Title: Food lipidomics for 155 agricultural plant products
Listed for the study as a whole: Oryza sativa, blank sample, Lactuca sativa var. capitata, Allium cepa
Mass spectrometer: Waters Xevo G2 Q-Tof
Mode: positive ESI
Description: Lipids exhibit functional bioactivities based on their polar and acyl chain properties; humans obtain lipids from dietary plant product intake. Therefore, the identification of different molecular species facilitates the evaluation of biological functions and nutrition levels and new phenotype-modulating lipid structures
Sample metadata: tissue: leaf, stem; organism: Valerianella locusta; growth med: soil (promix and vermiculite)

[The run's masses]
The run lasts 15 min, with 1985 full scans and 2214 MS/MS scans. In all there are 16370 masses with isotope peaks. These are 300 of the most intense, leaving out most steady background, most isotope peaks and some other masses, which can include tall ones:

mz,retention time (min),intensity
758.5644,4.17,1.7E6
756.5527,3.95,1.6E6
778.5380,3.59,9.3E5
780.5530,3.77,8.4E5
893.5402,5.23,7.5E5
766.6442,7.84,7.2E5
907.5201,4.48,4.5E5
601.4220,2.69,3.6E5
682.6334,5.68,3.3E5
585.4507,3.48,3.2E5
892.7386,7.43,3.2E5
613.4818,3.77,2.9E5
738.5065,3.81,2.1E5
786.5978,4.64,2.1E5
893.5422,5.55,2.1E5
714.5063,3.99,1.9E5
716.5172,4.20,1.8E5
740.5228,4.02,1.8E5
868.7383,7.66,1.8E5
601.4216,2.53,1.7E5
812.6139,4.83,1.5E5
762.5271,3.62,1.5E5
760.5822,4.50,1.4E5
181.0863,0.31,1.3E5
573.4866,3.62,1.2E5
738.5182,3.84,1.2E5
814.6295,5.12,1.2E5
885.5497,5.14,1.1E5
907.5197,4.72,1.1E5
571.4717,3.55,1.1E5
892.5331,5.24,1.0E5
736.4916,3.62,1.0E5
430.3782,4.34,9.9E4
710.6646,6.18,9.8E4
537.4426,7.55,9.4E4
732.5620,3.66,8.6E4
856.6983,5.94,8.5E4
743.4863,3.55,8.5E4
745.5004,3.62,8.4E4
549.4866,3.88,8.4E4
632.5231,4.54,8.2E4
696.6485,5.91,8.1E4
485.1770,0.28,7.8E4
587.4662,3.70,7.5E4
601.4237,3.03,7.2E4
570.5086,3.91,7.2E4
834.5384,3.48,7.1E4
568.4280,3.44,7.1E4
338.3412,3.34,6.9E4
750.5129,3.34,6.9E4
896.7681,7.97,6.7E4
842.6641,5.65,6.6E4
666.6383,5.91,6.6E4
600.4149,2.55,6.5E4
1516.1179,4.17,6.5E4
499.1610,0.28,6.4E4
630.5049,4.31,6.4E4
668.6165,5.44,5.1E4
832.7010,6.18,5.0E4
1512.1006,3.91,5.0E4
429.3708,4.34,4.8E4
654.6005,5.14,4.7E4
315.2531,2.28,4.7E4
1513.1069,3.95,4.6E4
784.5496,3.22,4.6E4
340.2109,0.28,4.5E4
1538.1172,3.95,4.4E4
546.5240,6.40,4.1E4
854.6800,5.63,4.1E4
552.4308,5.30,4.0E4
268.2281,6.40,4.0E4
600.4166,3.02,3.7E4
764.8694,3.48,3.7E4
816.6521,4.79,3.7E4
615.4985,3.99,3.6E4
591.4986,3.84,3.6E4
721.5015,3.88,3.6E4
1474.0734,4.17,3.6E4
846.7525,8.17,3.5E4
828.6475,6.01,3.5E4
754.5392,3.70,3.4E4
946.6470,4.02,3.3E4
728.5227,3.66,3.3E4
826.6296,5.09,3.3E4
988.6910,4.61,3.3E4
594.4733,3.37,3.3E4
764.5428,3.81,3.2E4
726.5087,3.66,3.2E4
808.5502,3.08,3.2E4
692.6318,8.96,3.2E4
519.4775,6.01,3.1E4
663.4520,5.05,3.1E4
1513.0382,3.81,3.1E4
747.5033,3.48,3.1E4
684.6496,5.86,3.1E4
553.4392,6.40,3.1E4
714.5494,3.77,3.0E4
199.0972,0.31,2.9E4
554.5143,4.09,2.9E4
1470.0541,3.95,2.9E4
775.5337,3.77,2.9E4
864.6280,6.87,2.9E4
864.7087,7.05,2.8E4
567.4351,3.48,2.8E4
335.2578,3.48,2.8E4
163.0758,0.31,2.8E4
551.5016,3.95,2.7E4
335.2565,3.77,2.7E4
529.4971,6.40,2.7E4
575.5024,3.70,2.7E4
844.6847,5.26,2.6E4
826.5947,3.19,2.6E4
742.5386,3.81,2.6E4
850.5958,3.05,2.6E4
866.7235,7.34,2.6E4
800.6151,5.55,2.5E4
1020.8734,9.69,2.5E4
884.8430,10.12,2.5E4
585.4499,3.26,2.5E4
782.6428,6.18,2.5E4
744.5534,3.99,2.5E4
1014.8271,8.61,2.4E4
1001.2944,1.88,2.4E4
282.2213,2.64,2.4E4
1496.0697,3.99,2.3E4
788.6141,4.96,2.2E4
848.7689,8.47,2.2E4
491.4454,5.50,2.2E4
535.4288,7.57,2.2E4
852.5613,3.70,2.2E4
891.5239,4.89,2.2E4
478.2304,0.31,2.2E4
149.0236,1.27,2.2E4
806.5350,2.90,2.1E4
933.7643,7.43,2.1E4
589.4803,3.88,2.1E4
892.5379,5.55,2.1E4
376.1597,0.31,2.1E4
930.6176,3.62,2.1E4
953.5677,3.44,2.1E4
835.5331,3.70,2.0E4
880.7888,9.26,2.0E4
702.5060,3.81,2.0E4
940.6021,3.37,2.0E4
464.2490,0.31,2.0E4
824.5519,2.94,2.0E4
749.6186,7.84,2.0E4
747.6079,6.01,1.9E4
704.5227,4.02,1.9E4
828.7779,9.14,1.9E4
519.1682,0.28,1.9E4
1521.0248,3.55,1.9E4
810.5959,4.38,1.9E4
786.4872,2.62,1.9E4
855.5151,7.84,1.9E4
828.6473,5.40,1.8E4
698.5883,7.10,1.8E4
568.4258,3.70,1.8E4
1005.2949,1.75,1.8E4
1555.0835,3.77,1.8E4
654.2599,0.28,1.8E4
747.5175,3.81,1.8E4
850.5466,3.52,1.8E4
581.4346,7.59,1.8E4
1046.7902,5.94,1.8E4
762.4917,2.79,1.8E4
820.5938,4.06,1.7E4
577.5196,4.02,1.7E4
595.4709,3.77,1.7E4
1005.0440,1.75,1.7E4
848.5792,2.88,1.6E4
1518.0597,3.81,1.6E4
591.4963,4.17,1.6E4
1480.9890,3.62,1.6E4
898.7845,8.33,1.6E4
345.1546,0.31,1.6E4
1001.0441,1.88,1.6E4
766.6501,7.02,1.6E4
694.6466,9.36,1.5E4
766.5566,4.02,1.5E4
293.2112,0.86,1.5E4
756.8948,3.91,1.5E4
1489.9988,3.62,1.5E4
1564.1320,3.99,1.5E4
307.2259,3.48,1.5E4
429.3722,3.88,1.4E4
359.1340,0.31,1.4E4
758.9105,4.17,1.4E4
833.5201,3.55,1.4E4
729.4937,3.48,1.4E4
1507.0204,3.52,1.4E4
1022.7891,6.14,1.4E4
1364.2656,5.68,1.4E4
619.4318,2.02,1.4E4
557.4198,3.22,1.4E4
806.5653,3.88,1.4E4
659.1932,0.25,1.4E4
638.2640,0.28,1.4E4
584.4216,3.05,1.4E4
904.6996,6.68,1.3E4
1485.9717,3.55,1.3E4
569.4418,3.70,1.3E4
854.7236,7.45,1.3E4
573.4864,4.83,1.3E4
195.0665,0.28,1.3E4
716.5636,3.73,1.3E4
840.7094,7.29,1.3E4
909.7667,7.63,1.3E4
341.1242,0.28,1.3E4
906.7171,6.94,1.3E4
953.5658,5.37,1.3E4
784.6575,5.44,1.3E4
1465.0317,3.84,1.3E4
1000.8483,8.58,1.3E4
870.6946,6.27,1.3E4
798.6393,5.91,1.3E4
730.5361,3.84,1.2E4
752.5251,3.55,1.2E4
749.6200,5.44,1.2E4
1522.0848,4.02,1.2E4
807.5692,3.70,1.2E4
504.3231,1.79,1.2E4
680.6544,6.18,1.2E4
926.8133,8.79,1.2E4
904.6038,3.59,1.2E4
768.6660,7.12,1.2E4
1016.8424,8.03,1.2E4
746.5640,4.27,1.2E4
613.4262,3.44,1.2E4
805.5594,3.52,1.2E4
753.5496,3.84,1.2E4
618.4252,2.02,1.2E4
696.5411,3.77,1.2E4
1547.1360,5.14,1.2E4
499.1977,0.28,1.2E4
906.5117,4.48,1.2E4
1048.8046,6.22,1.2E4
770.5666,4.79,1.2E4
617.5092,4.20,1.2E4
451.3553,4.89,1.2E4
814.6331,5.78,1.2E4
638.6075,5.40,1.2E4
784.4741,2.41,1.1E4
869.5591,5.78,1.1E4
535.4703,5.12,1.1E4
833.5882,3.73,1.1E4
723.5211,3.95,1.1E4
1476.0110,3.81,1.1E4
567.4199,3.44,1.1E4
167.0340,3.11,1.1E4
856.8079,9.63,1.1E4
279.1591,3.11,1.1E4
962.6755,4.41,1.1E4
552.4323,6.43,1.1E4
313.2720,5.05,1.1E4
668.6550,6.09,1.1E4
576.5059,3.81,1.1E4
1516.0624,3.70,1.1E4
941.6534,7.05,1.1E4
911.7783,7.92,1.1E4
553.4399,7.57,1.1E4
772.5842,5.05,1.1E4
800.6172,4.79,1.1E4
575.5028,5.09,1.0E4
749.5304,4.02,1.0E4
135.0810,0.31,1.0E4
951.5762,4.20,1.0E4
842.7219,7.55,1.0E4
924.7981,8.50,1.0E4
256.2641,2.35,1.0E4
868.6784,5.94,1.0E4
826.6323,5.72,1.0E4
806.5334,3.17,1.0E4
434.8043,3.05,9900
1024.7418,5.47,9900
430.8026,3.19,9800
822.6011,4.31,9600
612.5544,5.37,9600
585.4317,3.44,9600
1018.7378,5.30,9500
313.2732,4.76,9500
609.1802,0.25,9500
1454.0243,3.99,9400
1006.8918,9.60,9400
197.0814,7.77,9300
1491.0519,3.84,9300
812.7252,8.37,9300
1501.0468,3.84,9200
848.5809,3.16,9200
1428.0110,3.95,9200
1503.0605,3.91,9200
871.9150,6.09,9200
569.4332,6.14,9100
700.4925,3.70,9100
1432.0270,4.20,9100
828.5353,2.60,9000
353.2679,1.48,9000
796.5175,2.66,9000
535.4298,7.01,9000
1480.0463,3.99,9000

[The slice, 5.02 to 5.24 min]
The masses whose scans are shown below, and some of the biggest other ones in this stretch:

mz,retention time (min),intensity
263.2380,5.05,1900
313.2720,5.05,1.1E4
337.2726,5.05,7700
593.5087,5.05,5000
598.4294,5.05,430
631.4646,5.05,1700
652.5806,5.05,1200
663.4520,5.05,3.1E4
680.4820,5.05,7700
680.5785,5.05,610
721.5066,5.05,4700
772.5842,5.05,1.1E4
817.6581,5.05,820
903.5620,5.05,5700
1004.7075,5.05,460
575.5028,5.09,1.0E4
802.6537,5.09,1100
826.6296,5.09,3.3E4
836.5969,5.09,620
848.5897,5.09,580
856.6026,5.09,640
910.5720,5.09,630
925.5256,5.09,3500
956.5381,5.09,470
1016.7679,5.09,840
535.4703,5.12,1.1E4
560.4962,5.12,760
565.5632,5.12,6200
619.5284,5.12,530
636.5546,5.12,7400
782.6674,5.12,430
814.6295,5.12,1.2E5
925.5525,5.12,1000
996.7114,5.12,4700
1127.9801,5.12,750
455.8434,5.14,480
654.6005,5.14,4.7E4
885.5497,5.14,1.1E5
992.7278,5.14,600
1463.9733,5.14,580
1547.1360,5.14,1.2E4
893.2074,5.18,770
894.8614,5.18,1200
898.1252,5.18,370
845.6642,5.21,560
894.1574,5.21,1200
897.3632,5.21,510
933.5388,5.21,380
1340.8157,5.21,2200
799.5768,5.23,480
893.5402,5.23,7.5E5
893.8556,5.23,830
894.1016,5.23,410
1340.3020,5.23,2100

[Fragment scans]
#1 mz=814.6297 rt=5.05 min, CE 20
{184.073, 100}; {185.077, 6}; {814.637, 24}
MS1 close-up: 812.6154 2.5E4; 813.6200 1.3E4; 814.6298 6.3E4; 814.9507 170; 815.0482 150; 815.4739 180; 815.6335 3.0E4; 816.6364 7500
C46H89NO8P+; most likely C46H88NO8P as [M+H]+. No structure assigned.
Peak assignments:
- 184.073 C5H15NO4P+
- 814.637 C46H89NO8P+ precursor

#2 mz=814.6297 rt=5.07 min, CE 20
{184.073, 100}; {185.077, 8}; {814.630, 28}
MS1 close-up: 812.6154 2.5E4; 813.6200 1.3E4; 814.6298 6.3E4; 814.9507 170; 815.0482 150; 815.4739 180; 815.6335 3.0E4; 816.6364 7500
C46H89NO8P+; most likely C46H88NO8P as [M+H]+. No structure assigned.
Peak assignments:
- 184.073 C5H15NO4P+
- 814.630 C46H89NO8P+ precursor

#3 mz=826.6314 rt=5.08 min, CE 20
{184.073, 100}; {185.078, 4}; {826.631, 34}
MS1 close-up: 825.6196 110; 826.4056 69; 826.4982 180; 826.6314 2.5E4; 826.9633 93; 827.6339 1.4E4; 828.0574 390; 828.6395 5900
C47H89NO8P+; most likely C47H88NO8P as [M+H]+. No structure assigned. Likely class: Glycerophospholipids.
Peak assignments:
- 184.073 C5H15NO4P+
- 826.631 C47H89NO8P+ precursor

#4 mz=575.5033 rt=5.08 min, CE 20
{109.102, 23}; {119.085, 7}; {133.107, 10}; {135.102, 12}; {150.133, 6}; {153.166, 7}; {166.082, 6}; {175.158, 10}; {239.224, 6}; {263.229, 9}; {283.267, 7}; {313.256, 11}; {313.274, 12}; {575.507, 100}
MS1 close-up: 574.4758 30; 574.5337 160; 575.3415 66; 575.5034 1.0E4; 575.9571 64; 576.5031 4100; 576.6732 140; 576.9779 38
Ion formula probably C37H67O4+. This scan alone may not settle the call.

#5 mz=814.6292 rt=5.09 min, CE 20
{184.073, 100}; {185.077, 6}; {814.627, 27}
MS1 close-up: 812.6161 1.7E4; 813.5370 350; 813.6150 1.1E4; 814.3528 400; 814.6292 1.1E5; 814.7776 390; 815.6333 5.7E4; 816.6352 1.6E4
C46H89NO8P+; most likely C46H88NO8P as [M+H]+. No structure assigned.
Peak assignments:
- 184.073 C5H15NO4P+
- 814.627 C46H89NO8P+ precursor

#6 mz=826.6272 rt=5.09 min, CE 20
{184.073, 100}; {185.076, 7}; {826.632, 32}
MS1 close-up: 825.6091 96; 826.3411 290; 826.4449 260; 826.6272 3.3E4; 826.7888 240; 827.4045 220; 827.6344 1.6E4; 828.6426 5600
C47H89NO8P+; most likely C47H88NO8P as [M+H]+. No structure assigned.
Peak assignments:
- 184.073 C5H15NO4P+
- 826.632 C47H89NO8P+ precursor

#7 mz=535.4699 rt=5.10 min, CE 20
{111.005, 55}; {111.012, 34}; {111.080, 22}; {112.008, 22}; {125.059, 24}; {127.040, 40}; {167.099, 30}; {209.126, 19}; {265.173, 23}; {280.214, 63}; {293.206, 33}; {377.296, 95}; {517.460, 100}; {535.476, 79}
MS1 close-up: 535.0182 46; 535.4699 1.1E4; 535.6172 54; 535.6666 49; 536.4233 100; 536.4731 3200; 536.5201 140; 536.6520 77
Neutral losses: H2O to 517.460. Fragments with one fitting formula: 127.040 C6H7O3+.

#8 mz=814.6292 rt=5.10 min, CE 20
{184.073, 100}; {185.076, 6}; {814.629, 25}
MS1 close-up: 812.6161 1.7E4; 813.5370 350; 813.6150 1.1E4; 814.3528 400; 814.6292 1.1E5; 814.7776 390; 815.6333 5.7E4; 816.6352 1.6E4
C46H89NO8P+; most likely C46H88NO8P as [M+H]+. No structure assigned.
Peak assignments:
- 184.073 C5H15NO4P+
- 814.629 C46H89NO8P+ precursor

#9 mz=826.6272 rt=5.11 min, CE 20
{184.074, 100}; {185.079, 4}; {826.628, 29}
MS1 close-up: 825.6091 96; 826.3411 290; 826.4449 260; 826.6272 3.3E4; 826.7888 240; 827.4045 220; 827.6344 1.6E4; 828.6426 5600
Ion formula C47H89NO8P+; adduct and structure open.
Peak assignments:
- 184.074 C5H15NO4P+
- 826.628 C47H89NO8P+ precursor

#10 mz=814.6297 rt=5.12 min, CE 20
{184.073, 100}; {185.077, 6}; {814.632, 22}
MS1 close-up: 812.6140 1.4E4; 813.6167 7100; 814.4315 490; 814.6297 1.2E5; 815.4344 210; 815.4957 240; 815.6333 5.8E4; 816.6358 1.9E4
C46H89NO8P+; most likely C46H88NO8P as [M+H]+. No structure assigned. Likely class: Glycerophospholipids.
Peak assignments:
- 184.073 C5H15NO4P+
- 814.632 C46H89NO8P+ precursor

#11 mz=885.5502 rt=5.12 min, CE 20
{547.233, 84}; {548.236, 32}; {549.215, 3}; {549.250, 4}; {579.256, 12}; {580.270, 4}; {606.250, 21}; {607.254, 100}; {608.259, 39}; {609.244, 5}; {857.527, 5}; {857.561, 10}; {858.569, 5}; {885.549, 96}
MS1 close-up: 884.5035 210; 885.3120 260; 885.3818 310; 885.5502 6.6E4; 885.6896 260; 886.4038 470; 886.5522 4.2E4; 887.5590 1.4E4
C55H73N4O6+; most likely C55H72N4O6 as [M+H]+. No structure assigned.
Peak assignments:
- 547.233 C33H31N4O4+
- 579.256 C34H35N4O5+
- 606.250 C35H34N4O6+•
- 607.254 C35H35N4O6+
- 857.527 C53H69N4O6+
- 857.561 C54H73N4O5+
- 885.549 C55H73N4O6+ precursor

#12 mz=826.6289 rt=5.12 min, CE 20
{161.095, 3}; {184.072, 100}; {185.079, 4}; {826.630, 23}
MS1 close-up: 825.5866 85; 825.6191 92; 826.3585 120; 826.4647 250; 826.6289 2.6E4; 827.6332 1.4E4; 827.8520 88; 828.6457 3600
Ion formula C47H89NO8P+; adduct and structure open.
Peak assignments:
- 184.072 C5H15NO4P+
- 826.630 C47H89NO8P+ precursor

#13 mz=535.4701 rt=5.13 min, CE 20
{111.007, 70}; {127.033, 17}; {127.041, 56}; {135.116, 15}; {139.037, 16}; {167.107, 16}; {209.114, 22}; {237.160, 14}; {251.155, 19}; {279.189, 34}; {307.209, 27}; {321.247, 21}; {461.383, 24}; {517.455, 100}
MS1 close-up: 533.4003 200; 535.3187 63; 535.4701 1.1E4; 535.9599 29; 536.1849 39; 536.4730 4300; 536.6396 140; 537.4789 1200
Fragments with one fitting formula: 135.116 C10H15+, 111.007 C5H3O3+.

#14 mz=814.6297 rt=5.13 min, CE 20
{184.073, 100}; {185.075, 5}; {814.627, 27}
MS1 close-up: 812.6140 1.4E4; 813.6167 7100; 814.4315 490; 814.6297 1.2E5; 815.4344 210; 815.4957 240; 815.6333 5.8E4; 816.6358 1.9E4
C46H89NO8P+; most likely C46H88NO8P as [M+H]+. No structure assigned. Likely class: Glycerophospholipids.
Peak assignments:
- 184.073 C5H15NO4P+
- 814.627 C46H89NO8P+ precursor

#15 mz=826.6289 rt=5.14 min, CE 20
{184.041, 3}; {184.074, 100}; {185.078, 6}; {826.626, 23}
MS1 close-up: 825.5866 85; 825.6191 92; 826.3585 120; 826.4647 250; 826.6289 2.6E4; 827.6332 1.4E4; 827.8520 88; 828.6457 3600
C47H89NO8P+; most likely C47H88NO8P as [M+H]+. No structure assigned.
Peak assignments:
- 184.074 C5H15NO4P+
- 826.626 C47H89NO8P+ precursor

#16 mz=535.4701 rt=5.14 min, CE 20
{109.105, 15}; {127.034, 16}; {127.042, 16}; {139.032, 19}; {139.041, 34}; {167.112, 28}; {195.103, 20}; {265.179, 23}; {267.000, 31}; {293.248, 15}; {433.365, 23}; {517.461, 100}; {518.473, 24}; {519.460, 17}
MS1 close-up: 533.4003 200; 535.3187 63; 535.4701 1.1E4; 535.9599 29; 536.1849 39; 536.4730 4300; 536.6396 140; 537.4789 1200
Ion formula probably C34H63O4+.

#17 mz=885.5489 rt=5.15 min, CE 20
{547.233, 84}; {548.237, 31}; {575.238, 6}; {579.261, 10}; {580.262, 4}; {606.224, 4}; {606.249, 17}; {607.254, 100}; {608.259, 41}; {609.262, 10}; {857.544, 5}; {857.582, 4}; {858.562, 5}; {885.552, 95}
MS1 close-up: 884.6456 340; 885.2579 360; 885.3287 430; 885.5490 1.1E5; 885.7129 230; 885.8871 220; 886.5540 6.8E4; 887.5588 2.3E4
C55H73N4O6+; most likely C55H72N4O6 as [M+H]+. No structure assigned.
Peak assignments:
- 547.233 C33H31N4O4+
- 579.261 C34H35N4O5+
- 606.249 C35H34N4O6+•
- 607.254 C35H35N4O6+
- 885.552 C55H73N4O6+ precursor

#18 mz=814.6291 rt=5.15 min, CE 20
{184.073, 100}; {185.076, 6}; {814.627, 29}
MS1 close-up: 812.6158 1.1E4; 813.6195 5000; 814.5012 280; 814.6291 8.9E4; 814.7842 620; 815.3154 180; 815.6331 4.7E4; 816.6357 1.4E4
C46H89NO8P+; most likely C46H88NO8P as [M+H]+. No structure assigned.
Peak assignments:
- 184.073 C5H15NO4P+
- 814.627 C46H89NO8P+ precursor

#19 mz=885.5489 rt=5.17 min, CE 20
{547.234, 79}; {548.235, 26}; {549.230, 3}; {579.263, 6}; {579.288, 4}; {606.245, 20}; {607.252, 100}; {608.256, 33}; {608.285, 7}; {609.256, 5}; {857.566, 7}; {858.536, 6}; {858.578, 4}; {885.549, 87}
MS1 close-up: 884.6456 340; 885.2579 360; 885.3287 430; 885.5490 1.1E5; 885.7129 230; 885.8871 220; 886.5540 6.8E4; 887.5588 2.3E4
C55H73N4O6+; most likely C55H72N4O6 as [M+H]+. No structure assigned.
Peak assignments:
- 547.234 C33H31N4O4+
- 579.263 C34H35N4O5+
- 606.245 C35H34N4O6+•
- 607.252 C35H35N4O6+
- 858.536 C54H72N3O6+
- 885.549 C55H73N4O6+ precursor

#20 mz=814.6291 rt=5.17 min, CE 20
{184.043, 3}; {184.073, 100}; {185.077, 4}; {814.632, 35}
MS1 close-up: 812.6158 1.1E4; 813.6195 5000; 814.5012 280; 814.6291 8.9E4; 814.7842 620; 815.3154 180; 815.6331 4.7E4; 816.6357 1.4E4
C46H89NO8P+; most likely C46H88NO8P as [M+H]+. No structure assigned. Likely class: Glycerophospholipids.
Peak assignments:
- 184.073 C5H15NO4P+
- 814.632 C46H89NO8P+ precursor

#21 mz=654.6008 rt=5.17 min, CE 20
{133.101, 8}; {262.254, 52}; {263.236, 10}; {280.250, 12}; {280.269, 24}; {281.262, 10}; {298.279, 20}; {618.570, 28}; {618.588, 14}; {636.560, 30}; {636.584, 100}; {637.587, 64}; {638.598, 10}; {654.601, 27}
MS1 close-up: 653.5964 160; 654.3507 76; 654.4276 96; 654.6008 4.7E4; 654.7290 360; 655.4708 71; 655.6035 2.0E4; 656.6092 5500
Ion formula probably C40H80NO5+.

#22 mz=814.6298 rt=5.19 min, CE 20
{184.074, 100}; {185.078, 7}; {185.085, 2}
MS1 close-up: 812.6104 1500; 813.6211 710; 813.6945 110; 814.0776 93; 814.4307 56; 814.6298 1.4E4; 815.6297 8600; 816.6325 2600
Fragments are those of a phosphatidylcholine. Mass fits PC 38:2, C46H88NO8P, as [M+H]+. Sum composition; the individual chains are not resolved.
Peak assignments:
- 184.074 C5H15NO4P+

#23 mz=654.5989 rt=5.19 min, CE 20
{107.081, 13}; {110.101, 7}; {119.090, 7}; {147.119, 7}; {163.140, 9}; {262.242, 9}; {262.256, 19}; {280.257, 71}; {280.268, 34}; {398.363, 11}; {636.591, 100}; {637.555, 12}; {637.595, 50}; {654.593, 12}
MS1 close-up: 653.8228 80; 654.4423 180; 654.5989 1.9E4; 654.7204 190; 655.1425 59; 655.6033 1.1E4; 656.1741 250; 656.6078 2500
Ion formula probably C40H80NO5+. This scan alone may not settle the call.

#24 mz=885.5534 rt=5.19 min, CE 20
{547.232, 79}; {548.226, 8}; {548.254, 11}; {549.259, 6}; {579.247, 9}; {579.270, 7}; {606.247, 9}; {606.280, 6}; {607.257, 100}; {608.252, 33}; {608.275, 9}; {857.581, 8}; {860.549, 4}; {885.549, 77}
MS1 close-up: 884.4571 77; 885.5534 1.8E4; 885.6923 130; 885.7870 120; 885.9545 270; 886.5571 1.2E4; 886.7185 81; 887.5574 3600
C55H73N4O6+; most likely C55H72N4O6 as [M+H]+. No structure assigned.
Peak assignments:
- 547.232 C33H31N4O4+
- 548.254 C34H34N3O4+
- 579.247 C35H35N2O6+
- 579.270 C37H39O6+
- 607.257 C35H35N4O6+
- 608.275 C36H38N3O6+
- 885.549 C55H73N4O6+ precursor

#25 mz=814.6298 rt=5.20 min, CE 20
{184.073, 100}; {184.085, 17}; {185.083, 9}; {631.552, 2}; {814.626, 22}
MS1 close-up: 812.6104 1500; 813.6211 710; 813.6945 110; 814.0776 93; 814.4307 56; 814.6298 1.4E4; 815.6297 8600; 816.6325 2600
Lipid: PC 38:2 (C46H88NO8P, [M+H]+).
Peak assignments:
- 184.073 C5H15NO4P+
- 814.626 C46H89NO8P+ precursor

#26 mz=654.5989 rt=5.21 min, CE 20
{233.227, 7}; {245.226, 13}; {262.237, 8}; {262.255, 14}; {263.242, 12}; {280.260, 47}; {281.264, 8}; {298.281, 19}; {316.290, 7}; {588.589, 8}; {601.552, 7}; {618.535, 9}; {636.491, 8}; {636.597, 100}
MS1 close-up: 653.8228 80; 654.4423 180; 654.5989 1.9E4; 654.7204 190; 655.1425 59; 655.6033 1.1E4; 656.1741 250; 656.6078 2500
A weak lead: Cer 40:1;O4, C40H79NO5, [M+H]+.
Peak assignments:
- 233.227 C17H29+
- 245.226 C18H29+
- 262.237 C14H32NO3+
- 262.255 C18H32N+
- 601.552 C40H73O3+
- 636.597 C40H78NO4+

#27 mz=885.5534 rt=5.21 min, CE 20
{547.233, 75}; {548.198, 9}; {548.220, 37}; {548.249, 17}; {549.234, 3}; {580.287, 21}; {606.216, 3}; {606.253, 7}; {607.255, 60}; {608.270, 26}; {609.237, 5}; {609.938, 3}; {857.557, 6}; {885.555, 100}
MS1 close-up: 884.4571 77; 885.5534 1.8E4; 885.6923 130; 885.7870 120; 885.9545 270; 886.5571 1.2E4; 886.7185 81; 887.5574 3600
Ion formula probably C55H73N4O6+.
Chance of each structure for C55H72N4O6 [M+H]+:
- Pheophytin-b, C=Cc1c(C)c2cc3nc(c4c5[nH]c(cc6nc(cc1[nH]2)C(C=O)=C6CC)c(C)c5C(=O)C4C(=O)OC)C(CCC(=O)OCC=C(C)CCCC(C)CCCC(C)CCCC(C)C)C3C (21%)
- C=CC1=C(C)c2cc3[nH]c(c4c5nc(cc6[nH]c(cc1n2)c(C=O)c6CC)C(C)=C5C(=O)C4C(=O)OC)C(CCC(=O)OCC=C(C)CCCC(C)CCCC(C)CCCC(C)C)C3C (7%)
- CCC1=C(C)c2cc3[nH]c(cc4nc(c5c6[nH]c(cc1n2)c(C)c6C(O)=C5C(=O)OC)C(CCC(=O)OCC=C(C)CCCC(C)CCCC(C)CCCC(C)C)=C4C)c(C)c3C(C)=O (5%)
- CCC1=C(C)c2cc3[nH]c(cc4nc(c5c6[nH]c(cc1n2)c(C)c6C(=O)C=5C(=O)OC)C(CCC(=O)OCC=C(C)CCCC(C)CCCC(C)CCCC(C)C)=C4C)c(C)c3=C(C)O (3%)
- none of these (64%)
Peak assignments:
- 547.233 C33H31N4O4+
- 548.198 C33H28N2O6+•
- 548.220 C33H30N3O5+
- 580.287 C40H38NO3+
- 607.255 C35H35N4O6+
- 857.557 C54H73N4O5+
- 885.555 C55H73N4O6+ precursor

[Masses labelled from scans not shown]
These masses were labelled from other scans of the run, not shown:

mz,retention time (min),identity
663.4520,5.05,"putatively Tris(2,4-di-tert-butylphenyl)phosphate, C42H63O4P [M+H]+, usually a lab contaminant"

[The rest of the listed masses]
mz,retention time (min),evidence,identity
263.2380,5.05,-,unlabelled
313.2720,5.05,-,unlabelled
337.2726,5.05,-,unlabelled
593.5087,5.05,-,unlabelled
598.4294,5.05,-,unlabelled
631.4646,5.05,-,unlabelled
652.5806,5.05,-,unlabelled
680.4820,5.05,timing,"probably [M+NH4]+ of the molecule that gives 663.4520 (putatively Tris(2,4-di-tert-butylphenyl)phosphate), usually a lab contaminant"
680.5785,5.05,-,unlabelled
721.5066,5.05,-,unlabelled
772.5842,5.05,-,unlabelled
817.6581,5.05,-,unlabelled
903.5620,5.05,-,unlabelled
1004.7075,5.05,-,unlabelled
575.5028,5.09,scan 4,tentatively C37H67O4+
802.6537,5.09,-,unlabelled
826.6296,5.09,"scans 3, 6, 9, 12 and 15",probably C47H88NO8P [M+H]+
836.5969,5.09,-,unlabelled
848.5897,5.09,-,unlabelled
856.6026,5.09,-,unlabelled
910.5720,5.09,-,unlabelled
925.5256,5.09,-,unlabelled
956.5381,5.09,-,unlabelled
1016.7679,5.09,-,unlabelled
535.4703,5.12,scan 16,tentatively C34H63O4+
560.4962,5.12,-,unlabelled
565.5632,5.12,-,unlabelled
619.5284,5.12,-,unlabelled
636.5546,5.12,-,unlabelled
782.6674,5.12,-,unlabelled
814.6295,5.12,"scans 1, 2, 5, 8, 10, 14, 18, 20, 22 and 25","PC 38:2, C46H88NO8P [M+H]+"
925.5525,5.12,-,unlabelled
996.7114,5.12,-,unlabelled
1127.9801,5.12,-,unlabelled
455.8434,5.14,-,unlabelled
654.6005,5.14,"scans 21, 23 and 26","tentatively Cer 40:1;O4, C40H79NO5 [M+H]+"
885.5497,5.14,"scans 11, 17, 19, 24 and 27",probably C55H72N4O6 [M+H]+
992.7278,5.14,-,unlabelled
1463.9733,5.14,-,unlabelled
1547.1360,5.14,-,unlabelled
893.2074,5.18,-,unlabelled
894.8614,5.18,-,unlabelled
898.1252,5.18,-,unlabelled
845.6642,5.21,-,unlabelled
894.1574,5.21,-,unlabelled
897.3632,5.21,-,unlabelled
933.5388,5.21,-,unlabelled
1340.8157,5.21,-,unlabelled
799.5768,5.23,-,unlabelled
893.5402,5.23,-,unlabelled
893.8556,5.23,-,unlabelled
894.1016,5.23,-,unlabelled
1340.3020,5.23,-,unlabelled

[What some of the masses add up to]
- At 5.05 min, 2 masses probably come from one molecule, putatively Tris(2,4-di-tert-butylphenyl)phosphate (C42H63O4P), usually a lab contaminant: 663.4520 [M+H]+ and 680.4820 [M+NH4]+.